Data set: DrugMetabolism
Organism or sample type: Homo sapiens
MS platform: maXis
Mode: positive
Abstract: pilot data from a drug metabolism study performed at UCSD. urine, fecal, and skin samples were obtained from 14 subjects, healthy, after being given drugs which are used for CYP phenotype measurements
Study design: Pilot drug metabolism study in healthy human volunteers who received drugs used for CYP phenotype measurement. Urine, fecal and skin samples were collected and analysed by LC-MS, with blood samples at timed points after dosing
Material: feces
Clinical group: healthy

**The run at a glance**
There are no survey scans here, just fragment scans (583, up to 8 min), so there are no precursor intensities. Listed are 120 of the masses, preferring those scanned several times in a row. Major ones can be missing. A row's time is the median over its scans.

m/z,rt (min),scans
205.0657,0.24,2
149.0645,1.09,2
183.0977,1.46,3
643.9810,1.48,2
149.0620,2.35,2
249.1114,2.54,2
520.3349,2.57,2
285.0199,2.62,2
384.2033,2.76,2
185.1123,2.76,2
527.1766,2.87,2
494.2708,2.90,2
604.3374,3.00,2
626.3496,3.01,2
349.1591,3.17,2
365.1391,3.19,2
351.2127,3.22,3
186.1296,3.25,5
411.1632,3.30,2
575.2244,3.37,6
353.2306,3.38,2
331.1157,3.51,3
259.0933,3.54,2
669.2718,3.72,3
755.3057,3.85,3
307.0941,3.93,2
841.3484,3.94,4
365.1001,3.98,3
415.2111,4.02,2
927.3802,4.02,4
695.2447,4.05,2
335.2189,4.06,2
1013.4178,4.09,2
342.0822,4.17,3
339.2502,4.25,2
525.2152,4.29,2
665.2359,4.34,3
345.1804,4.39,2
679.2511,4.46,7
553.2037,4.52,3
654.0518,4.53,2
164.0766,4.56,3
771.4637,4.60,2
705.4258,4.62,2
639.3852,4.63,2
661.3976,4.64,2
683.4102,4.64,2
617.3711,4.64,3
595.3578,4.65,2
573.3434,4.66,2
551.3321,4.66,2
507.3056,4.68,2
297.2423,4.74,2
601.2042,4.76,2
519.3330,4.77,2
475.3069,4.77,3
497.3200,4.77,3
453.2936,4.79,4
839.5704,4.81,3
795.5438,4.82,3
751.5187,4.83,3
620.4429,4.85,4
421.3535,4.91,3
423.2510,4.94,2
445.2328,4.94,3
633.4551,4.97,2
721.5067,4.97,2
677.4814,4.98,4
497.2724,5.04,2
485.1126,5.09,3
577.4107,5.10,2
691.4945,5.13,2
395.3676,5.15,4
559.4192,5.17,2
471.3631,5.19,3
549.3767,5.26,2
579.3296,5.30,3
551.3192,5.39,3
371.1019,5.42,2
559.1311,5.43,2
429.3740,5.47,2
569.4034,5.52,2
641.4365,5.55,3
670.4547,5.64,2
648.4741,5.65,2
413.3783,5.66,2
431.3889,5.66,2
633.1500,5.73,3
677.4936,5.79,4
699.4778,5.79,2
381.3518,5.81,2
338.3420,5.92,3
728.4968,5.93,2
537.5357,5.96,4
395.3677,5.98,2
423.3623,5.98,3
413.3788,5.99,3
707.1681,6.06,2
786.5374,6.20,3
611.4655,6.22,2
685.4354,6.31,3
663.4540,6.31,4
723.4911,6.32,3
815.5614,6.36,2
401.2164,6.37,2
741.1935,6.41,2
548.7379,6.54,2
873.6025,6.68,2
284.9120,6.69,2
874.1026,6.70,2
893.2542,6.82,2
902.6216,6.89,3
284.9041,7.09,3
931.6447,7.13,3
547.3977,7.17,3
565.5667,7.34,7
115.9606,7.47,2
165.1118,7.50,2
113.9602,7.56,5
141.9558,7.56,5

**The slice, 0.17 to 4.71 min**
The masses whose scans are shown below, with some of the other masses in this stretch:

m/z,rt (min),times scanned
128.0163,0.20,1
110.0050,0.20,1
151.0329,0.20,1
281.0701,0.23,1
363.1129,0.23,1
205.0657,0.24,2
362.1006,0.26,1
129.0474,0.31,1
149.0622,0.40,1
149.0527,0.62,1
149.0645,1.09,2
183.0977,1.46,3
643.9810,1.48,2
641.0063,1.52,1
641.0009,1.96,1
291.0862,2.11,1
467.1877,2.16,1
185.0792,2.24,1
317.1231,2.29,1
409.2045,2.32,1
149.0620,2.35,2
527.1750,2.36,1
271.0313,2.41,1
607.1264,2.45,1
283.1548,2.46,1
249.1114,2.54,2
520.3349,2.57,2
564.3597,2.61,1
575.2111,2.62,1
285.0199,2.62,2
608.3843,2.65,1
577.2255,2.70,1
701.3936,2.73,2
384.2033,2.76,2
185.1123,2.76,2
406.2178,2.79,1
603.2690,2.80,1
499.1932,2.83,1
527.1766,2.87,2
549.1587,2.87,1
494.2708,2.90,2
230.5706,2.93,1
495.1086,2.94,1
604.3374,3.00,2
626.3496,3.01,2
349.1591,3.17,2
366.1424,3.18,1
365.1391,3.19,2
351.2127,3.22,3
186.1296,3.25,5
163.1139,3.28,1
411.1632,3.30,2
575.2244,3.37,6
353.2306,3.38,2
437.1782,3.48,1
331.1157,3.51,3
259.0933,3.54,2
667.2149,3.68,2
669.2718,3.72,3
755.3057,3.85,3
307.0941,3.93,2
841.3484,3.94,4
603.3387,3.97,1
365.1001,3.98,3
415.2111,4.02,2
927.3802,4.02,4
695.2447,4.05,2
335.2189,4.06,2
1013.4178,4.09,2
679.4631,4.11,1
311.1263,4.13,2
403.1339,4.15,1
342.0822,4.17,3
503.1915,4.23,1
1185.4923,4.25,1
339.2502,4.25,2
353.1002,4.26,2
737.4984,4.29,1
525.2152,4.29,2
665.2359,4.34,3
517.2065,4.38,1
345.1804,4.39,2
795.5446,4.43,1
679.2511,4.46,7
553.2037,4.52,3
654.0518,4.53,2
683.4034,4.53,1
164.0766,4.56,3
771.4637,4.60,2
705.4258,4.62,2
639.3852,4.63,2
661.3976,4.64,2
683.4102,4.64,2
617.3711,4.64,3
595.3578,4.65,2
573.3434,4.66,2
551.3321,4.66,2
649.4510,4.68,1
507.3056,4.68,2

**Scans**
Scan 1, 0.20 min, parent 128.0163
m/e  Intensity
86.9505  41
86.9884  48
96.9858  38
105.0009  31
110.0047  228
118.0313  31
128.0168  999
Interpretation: Ion C5H6NOS+, likely [M+H]+ of C5H5NOS; structure open. This scan alone may not settle the call. Confidence 0.74.
Candidates for C5H5NOS [M+H]+, with the chance of each: Pyrithione, On1ccccc1=S, p=0.29; 5-sulfanyl-1H-pyridin-2-one, O=c1ccc(S)c[nH]1, p=0.05; other, p=0.66
Annotated peaks: 86.9884 C3H3OS+ (loss of C2H3N); 110.0047 C5H4NS+ (loss of H2O); 128.0168 precursor

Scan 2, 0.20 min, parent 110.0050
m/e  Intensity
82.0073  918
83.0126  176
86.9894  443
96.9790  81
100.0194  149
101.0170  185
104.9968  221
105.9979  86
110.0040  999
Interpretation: Best ion formula, uncertain: C5H4NS+. Another ion of the same compound would help confirm this.

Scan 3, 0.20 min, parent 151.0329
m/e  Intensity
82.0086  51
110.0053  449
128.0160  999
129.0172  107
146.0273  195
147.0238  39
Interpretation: Probably not a sample metabolite as such: magnesium adduct ion, MgC5H7N2O2+. Confidence 0.56.

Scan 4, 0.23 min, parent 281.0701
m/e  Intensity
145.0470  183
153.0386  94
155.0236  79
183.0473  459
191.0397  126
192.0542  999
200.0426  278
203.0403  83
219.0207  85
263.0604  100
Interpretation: Probably not a sample metabolite as such: calcium adduct ion, CaC12H17O5+. Confidence 0.55.

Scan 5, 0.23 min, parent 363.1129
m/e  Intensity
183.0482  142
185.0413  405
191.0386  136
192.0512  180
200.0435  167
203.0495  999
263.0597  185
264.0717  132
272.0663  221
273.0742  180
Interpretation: Losses from the precursor: C6H12O6 to 183.0482. Formula candidates: C16H19N4O4S+, score 0.21.

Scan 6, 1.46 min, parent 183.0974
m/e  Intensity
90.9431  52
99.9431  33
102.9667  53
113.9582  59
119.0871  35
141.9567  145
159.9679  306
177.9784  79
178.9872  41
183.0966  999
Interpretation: Likely inorganic or metal-containing ion. Confidence 0.80.

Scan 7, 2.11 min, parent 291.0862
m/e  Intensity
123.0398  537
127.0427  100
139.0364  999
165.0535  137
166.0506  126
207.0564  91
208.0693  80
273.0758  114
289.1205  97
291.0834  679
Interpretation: Composition C15H15O6+; not identified further. This scan alone may not settle the call. Some main peaks are unassigned, so the spectrum may be mixed.

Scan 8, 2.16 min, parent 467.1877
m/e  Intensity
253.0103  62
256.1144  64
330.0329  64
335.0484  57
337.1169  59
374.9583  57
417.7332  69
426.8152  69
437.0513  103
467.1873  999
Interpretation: Best ion formula, uncertain: C21H32NaO10+. Another ion of the same compound would help confirm this.

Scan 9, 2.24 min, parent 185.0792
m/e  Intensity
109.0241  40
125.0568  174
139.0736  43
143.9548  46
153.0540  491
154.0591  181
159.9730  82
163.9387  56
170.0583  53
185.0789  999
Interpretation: [M+H]+ of C9H12O4; probably 3,4,5-Trimethoxyphenol, COc1cc(O)cc(OC)c1OC or a near isomer. Confidence 0.76. Likely class: Phenols.
Candidates for C9H12O4 [M+H]+, with the chance of each: 3,4,5-Trimethoxyphenol, COc1cc(O)cc(OC)c1OC, p=0.33; 2,4,5-trimethoxyphenol, COc1cc(OC)c(OC)cc1O, p=0.15; 2,3,5-trimethoxyphenol, COc1cc(O)c(OC)c(OC)c1, p=0.04; 2,4,6-Trimethoxyphenol, COc1cc(OC)c(O)c(OC)c1, p=0.04; other, p=0.44
Annotated peaks: 139.0736 C8H11O2+ (loss of CH2O2); 153.0540 C8H9O3+ (loss of CH4O); 185.0789 precursor

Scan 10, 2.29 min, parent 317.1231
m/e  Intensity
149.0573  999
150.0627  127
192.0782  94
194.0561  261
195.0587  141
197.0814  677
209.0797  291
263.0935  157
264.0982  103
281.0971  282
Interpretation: Best ion formula, uncertain: C14H21O8+. This scan alone may not settle the call.

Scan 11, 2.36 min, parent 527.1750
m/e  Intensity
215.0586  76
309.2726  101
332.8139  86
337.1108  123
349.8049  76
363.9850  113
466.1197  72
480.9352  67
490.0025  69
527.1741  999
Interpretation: Best ion formula, uncertain: C24H31O13+. This scan alone may not settle the call.

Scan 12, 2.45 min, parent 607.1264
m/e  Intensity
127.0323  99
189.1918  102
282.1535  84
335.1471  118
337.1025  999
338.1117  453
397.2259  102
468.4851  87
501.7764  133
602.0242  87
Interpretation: Not annotated.

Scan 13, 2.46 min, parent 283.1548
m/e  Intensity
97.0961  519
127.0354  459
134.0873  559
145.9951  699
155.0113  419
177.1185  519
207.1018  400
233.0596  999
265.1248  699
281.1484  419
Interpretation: Best ion formula, uncertain: C15H23O5+. This scan alone may not settle the call.

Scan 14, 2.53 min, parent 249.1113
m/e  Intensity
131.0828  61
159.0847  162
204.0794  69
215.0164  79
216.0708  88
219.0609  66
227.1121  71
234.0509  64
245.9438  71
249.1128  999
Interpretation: Composition C14H17O4+; not identified further. This scan alone may not settle the call.

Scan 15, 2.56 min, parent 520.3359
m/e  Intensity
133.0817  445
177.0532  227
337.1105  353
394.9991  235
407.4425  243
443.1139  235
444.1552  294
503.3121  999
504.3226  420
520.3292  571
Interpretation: Best ion formula, uncertain: C22H50NO12+. This scan alone may not settle the call. Some main peaks are unassigned, so the spectrum may be mixed.

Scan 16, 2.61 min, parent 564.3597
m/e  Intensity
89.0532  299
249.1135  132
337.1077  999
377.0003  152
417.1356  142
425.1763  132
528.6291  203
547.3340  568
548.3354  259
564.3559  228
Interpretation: Composition C24H54NO13+; not identified further. This scan alone may not settle the call. Some main peaks are unassigned, so the spectrum may be mixed.

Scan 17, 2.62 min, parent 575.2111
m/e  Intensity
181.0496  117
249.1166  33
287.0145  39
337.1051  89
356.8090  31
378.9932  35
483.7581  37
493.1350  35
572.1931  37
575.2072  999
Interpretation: Best ion formula, uncertain: C27H36NaO12+. This scan alone may not settle the call.

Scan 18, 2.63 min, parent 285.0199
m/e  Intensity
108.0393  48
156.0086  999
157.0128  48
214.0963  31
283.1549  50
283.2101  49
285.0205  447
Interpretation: Tentatively Sulfachloropyridazine, Nc1ccc(S(=O)(=O)Nc2ccc(Cl)nn2)cc1 (C10H9ClN4O2S, [M+H]+). Confidence 0.54. Likely class: Benzene and substituted derivatives. This scan alone may not settle the call.
Candidates for C10H9ClN4O2S [M+H]+, with the chance of each: Sulfachloropyridazine, Nc1ccc(S(=O)(=O)Nc2ccc(Cl)nn2)cc1, p=0.54; Sulfaclozine, Nc1ccc(S(=O)(=O)Nc2cncc(Cl)n2)cc1, p=0.31; sulfachlorpyrazine, Nc1ccc(S(=O)(=O)Nc2cnc(Cl)cn2)cc1, p=0.03; other, p=0.12

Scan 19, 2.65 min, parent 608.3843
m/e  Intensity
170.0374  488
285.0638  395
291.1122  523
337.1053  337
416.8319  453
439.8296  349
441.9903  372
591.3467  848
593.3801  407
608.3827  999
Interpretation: Best ion formula, uncertain: C26H58NO14+. This scan alone may not settle the call. Some main peaks are unassigned, so the spectrum may be mixed.

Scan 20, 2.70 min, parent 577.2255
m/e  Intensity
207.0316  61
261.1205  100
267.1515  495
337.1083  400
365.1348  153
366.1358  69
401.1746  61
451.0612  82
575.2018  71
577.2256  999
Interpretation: Composition C27H38NaO12+; not identified further. Another ion of the same compound would help confirm this.

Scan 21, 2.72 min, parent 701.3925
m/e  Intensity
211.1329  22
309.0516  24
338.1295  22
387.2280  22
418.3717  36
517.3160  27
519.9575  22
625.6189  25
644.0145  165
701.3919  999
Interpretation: Best ion formula, uncertain: C30H62NaO16+. Another ion of the same compound would help confirm this.

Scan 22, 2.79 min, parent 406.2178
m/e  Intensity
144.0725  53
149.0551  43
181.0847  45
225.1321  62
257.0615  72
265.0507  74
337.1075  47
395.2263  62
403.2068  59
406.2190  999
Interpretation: Best ion formula, uncertain: C22H32NO6+. Another ion of the same compound would help confirm this.

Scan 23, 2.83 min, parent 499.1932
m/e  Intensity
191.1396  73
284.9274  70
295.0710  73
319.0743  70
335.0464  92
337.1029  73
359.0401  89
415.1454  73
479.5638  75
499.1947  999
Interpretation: Best ion formula, uncertain: C25H32NaO9+. Another ion of the same compound would help confirm this.

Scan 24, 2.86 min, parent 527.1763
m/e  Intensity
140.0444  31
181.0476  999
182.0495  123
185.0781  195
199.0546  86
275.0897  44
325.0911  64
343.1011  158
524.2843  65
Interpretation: [M+H]+ of C24H30O13; a weak lead is COc1cc(C(=O)OCC2OC(Oc3cc(OC)c(OC)c(OC)c3)C(O)C(O)C2O)cc(OC)c1O or something close to it. Confidence 0.52. Likely class: Tannins.
Candidates for C24H30O13 [M+H]+, with the chance of each: COc1cc(C(=O)OCC2OC(Oc3cc(OC)c(OC)c(OC)c3)C(O)C(O)C2O)cc(OC)c1O, p=0.12; COc1cc(OC)c(OC2OC(COC(=O)c3cc(OC)c(O)c(OC)c3)C(O)C(O)C2O)c(OC)c1 (in silico), p=0.04; other, p=0.84
Annotated peaks: 181.0476 C9H9O4+; 185.0781 C9H13O4+; 275.0897 C15H15O5+; 325.0911 C15H17O8+; 343.1011 C15H19O9+

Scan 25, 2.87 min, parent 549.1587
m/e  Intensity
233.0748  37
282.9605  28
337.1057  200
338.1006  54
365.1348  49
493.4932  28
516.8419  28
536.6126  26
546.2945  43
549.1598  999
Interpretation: Elutes with scan 24, and together they fit one molecule, C24H30O13, as [M+H]+ there and [M+Na]+ here. That would make the ion C24H30NaO13+.

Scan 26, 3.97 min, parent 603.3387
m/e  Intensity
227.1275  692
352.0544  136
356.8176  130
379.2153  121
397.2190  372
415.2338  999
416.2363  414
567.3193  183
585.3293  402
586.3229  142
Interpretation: Best ion formula, uncertain: C30H51O12+.
Annotated peaks: 227.1275 C12H19O4+; 397.2190 C21H33O7+; 415.2338 C21H35O8+; 567.3193 C30H47O10+ (loss of 2 H2O); 585.3293 C30H49O11+ (loss of H2O)

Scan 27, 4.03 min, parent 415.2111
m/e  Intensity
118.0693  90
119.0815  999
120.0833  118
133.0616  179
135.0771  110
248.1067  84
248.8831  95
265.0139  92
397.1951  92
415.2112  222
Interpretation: Composition C24H31O6+; not identified further. This scan alone may not settle the call. Some main peaks are unassigned, so the spectrum may be mixed.

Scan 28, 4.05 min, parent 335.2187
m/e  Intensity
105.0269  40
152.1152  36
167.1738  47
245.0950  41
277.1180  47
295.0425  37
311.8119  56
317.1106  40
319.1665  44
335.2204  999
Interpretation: Best ion formula, uncertain: C18H32NaO4+. This scan alone may not settle the call.

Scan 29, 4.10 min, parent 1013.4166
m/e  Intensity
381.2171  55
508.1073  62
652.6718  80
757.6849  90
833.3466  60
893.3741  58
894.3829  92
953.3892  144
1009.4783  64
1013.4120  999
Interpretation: Best ion formula, uncertain: C46H70NaO23+. This scan alone may not settle the call. Confidence 0.72.
Annotated peaks: 833.3466 C40H58NaO17+; 953.3892 C44H66NaO21+ (loss of C2H4O2); 1013.4120 precursor

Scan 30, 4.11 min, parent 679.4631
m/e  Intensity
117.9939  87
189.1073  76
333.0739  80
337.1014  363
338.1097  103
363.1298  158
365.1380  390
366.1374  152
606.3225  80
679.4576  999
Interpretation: Best ion formula, uncertain: C33H68NaO12+. Another ion of the same compound would help confirm this.

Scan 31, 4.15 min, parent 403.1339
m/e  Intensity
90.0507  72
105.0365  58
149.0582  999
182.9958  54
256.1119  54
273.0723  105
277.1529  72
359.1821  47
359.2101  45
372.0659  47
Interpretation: Formula candidates: C20H23N2O5S+, score 0.11.

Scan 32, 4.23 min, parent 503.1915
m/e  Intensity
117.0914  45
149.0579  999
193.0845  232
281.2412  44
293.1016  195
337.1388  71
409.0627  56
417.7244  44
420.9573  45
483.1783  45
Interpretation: Ion C26H31O10+, likely [M+H]+ of C26H30O10; structure open. This scan alone may not settle the call. Confidence 0.90.
Candidates for C26H30O10 [M+H]+, with the chance of each: O=C(CCC(=O)OCCOCCOC(=O)c1ccccc1)OCCOCCOC(=O)c1ccccc1 (in silico), p=0.20; other, p=0.80
Annotated peaks: 117.0914 C6H13O2+; 149.0579 C9H9O2+; 193.0845 C11H13O3+; 293.1016 C15H17O6+; 337.1388 C21H21O4+

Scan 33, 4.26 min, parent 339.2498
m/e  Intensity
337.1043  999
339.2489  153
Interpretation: Best ion formula, uncertain: C18H36NaO4+. This scan alone may not settle the call. Some main peaks are unassigned, so the spectrum may be mixed.

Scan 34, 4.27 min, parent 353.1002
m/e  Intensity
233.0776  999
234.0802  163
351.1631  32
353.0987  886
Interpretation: Ion C18H18NaO6+, likely [M+Na]+ of C18H18O6; structure open. This scan alone may not settle the call. Confidence 0.84.
Candidates for C18H18O6 [M+Na]+, with the chance of each: O=C(OCCOCCOC(=O)c1ccccc1O)c1ccccc1 (in silico), p=0.18; other, p=0.82

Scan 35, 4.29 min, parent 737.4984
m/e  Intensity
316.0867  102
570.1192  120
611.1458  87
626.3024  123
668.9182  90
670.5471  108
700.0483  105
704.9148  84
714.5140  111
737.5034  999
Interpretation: Best ion formula, uncertain: C36H74NaO13+. Another ion of the same compound would help confirm this.

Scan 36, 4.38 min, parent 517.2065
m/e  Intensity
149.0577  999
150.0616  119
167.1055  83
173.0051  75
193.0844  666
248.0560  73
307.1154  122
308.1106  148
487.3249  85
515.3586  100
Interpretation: Best ion formula, uncertain: C27H33O10+. Confidence 0.55.
Annotated peaks: 149.0577 C9H9O2+; 167.1055 C10H15O2+; 193.0844 C11H13O3+; 307.1154 C16H19O6+

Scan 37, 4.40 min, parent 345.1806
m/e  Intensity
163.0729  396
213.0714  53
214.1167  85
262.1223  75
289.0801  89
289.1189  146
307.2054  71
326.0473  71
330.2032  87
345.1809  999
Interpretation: Ion C19H25N2O4+, likely [M+H]+ of C19H24N2O4; structure open. This scan alone may not settle the call. Confidence 0.73.
Annotated peaks: 163.0729 C10H11O2+; 262.1223 C18H16NO+; 289.1189 C15H17N2O4+ (loss of C4H8); 345.1809 precursor

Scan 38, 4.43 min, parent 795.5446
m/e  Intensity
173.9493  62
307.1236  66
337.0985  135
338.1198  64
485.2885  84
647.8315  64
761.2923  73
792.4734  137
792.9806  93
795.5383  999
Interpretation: Best ion formula, uncertain: C39H80NaO14+. Another ion of the same compound would help confirm this.

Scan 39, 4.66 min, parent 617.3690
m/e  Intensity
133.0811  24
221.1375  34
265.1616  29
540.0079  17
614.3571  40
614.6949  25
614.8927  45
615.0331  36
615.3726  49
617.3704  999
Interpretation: Best ion formula, uncertain: C28H57O14+. This scan alone may not settle the call.

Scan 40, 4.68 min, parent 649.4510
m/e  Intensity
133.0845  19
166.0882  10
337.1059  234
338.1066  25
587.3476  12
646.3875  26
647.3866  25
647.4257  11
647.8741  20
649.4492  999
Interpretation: Best ion formula, uncertain: C32H66NaO11+. Another ion of the same compound would help confirm this.

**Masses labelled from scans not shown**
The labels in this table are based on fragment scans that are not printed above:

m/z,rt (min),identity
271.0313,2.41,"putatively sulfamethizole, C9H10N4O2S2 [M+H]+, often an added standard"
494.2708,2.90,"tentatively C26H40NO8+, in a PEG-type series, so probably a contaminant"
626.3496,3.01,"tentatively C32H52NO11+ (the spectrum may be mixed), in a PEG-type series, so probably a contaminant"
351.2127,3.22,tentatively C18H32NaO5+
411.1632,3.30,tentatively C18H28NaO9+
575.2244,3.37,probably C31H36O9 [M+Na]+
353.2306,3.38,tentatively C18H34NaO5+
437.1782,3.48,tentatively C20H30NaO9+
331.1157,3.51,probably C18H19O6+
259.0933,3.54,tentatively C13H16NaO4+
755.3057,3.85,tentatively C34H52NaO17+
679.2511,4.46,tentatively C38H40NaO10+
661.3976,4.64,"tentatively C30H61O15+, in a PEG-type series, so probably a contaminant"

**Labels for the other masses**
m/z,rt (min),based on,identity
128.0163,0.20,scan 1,probably C5H5NOS [M+H]+
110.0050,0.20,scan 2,tentatively C5H4NS+
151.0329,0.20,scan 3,probably a magnesium adduct ion
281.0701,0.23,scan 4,probably a calcium adduct ion
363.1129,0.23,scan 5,not assigned
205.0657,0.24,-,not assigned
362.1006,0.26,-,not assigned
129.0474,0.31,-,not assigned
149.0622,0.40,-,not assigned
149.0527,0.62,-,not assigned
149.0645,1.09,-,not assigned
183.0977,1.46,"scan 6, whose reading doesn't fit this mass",not assigned
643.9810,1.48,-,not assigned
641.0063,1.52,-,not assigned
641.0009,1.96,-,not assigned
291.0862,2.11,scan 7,probably C15H15O6+ (the spectrum may be mixed)
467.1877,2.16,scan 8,tentatively C21H32NaO10+
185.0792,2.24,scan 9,"likely 3,4,5-Trimethoxyphenol or an isomer, C9H12O4 [M+H]+"
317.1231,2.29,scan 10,tentatively C14H21O8+
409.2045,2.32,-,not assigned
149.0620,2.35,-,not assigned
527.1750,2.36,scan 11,tentatively C24H31O13+
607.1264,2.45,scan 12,not assigned
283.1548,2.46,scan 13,tentatively C15H23O5+
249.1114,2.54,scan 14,probably C14H17O4+
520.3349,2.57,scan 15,tentatively C22H50NO12+ (the spectrum may be mixed)
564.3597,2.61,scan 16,probably C24H54NO13+ (the spectrum may be mixed)
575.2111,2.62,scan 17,tentatively C27H36NaO12+
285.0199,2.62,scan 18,"tentatively Sulfachloropyridazine, C10H9ClN4O2S [M+H]+, often an added standard"
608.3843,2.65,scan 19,tentatively C26H58NO14+ (the spectrum may be mixed)
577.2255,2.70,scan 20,probably C27H38NaO12+
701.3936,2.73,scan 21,tentatively C30H62NaO16+
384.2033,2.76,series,"probably a PEG-type polymer or detergent, in a series 44.026 Da apart in neutral mass"
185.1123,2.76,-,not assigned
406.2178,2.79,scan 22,"tentatively C22H32NO6+, in a PEG-type series, so probably a contaminant"
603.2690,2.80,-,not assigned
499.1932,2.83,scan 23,tentatively C25H32NaO9+
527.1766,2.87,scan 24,"tentatively COc1cc(C(=O)OCC2OC(Oc3cc(OC)c(OC)c(OC)c3)C(O)C(O)C2O)cc(OC)c1O or an isomer, C24H30O13 [M+H]+"
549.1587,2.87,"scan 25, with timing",probably [M+Na]+ of the molecule that gives 527.1766 (C24H30O13)
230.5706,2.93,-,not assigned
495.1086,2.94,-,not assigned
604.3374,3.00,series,"probably a PEG-type polymer or detergent, in a series 44.026 Da apart in neutral mass"
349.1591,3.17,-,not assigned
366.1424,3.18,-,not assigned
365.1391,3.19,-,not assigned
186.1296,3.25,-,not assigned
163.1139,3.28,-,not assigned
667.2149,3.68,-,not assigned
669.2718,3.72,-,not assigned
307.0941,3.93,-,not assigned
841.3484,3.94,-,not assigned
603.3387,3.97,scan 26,tentatively C30H51O12+
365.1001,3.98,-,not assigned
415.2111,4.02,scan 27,probably C24H31O6+ (the spectrum may be mixed)
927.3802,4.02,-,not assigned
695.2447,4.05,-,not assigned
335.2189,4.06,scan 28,tentatively C18H32NaO4+
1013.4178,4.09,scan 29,tentatively C46H70NaO23+
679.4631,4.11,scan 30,tentatively C33H68NaO12+
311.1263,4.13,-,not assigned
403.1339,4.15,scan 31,not assigned
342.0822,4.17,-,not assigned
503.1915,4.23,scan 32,probably C26H30O10 [M+H]+
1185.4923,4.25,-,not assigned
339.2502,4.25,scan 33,tentatively C18H36NaO4+ (the spectrum may be mixed)
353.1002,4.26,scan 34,probably C18H18O6 [M+Na]+
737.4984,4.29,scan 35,tentatively C36H74NaO13+
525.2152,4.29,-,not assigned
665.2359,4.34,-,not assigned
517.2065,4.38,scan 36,tentatively C27H33O10+
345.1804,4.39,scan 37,probably C19H24N2O4 [M+H]+
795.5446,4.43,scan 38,tentatively C39H80NaO14+
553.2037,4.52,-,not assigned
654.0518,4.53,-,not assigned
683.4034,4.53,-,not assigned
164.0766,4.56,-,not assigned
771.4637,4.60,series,"probably a PEG-type polymer or detergent, in a series 44.026 Da apart in neutral mass"
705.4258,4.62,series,"probably a PEG-type polymer or detergent, in a series 44.026 Da apart in neutral mass"
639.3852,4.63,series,"probably a PEG-type polymer or detergent, in a series 44.026 Da apart in neutral mass"
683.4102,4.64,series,"probably a PEG-type polymer or detergent, in a series 44.026 Da apart in neutral mass"
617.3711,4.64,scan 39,"tentatively C28H57O14+, in a PEG-type series, so probably a contaminant"
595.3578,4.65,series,"probably a PEG-type polymer or detergent, in a series 44.026 Da apart in neutral mass"
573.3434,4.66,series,"probably a PEG-type polymer or detergent, in a series 44.026 Da apart in neutral mass"
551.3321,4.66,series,"probably a PEG-type polymer or detergent, in a series 44.026 Da apart in neutral mass"
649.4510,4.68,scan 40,tentatively C32H66NaO11+
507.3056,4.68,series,"probably a PEG-type polymer or detergent, in a series 44.026 Da apart in neutral mass"

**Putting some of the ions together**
- At 2.87 min, 2 masses probably come from one molecule, tentatively COc1cc(C(=O)OCC2OC(Oc3cc(OC)c(OC)c(OC)c3)C(O)C(O)C2O)cc(OC)c1O or an isomer (C24H30O13): 527.1766 [M+H]+ and 549.1587 [M+Na]+.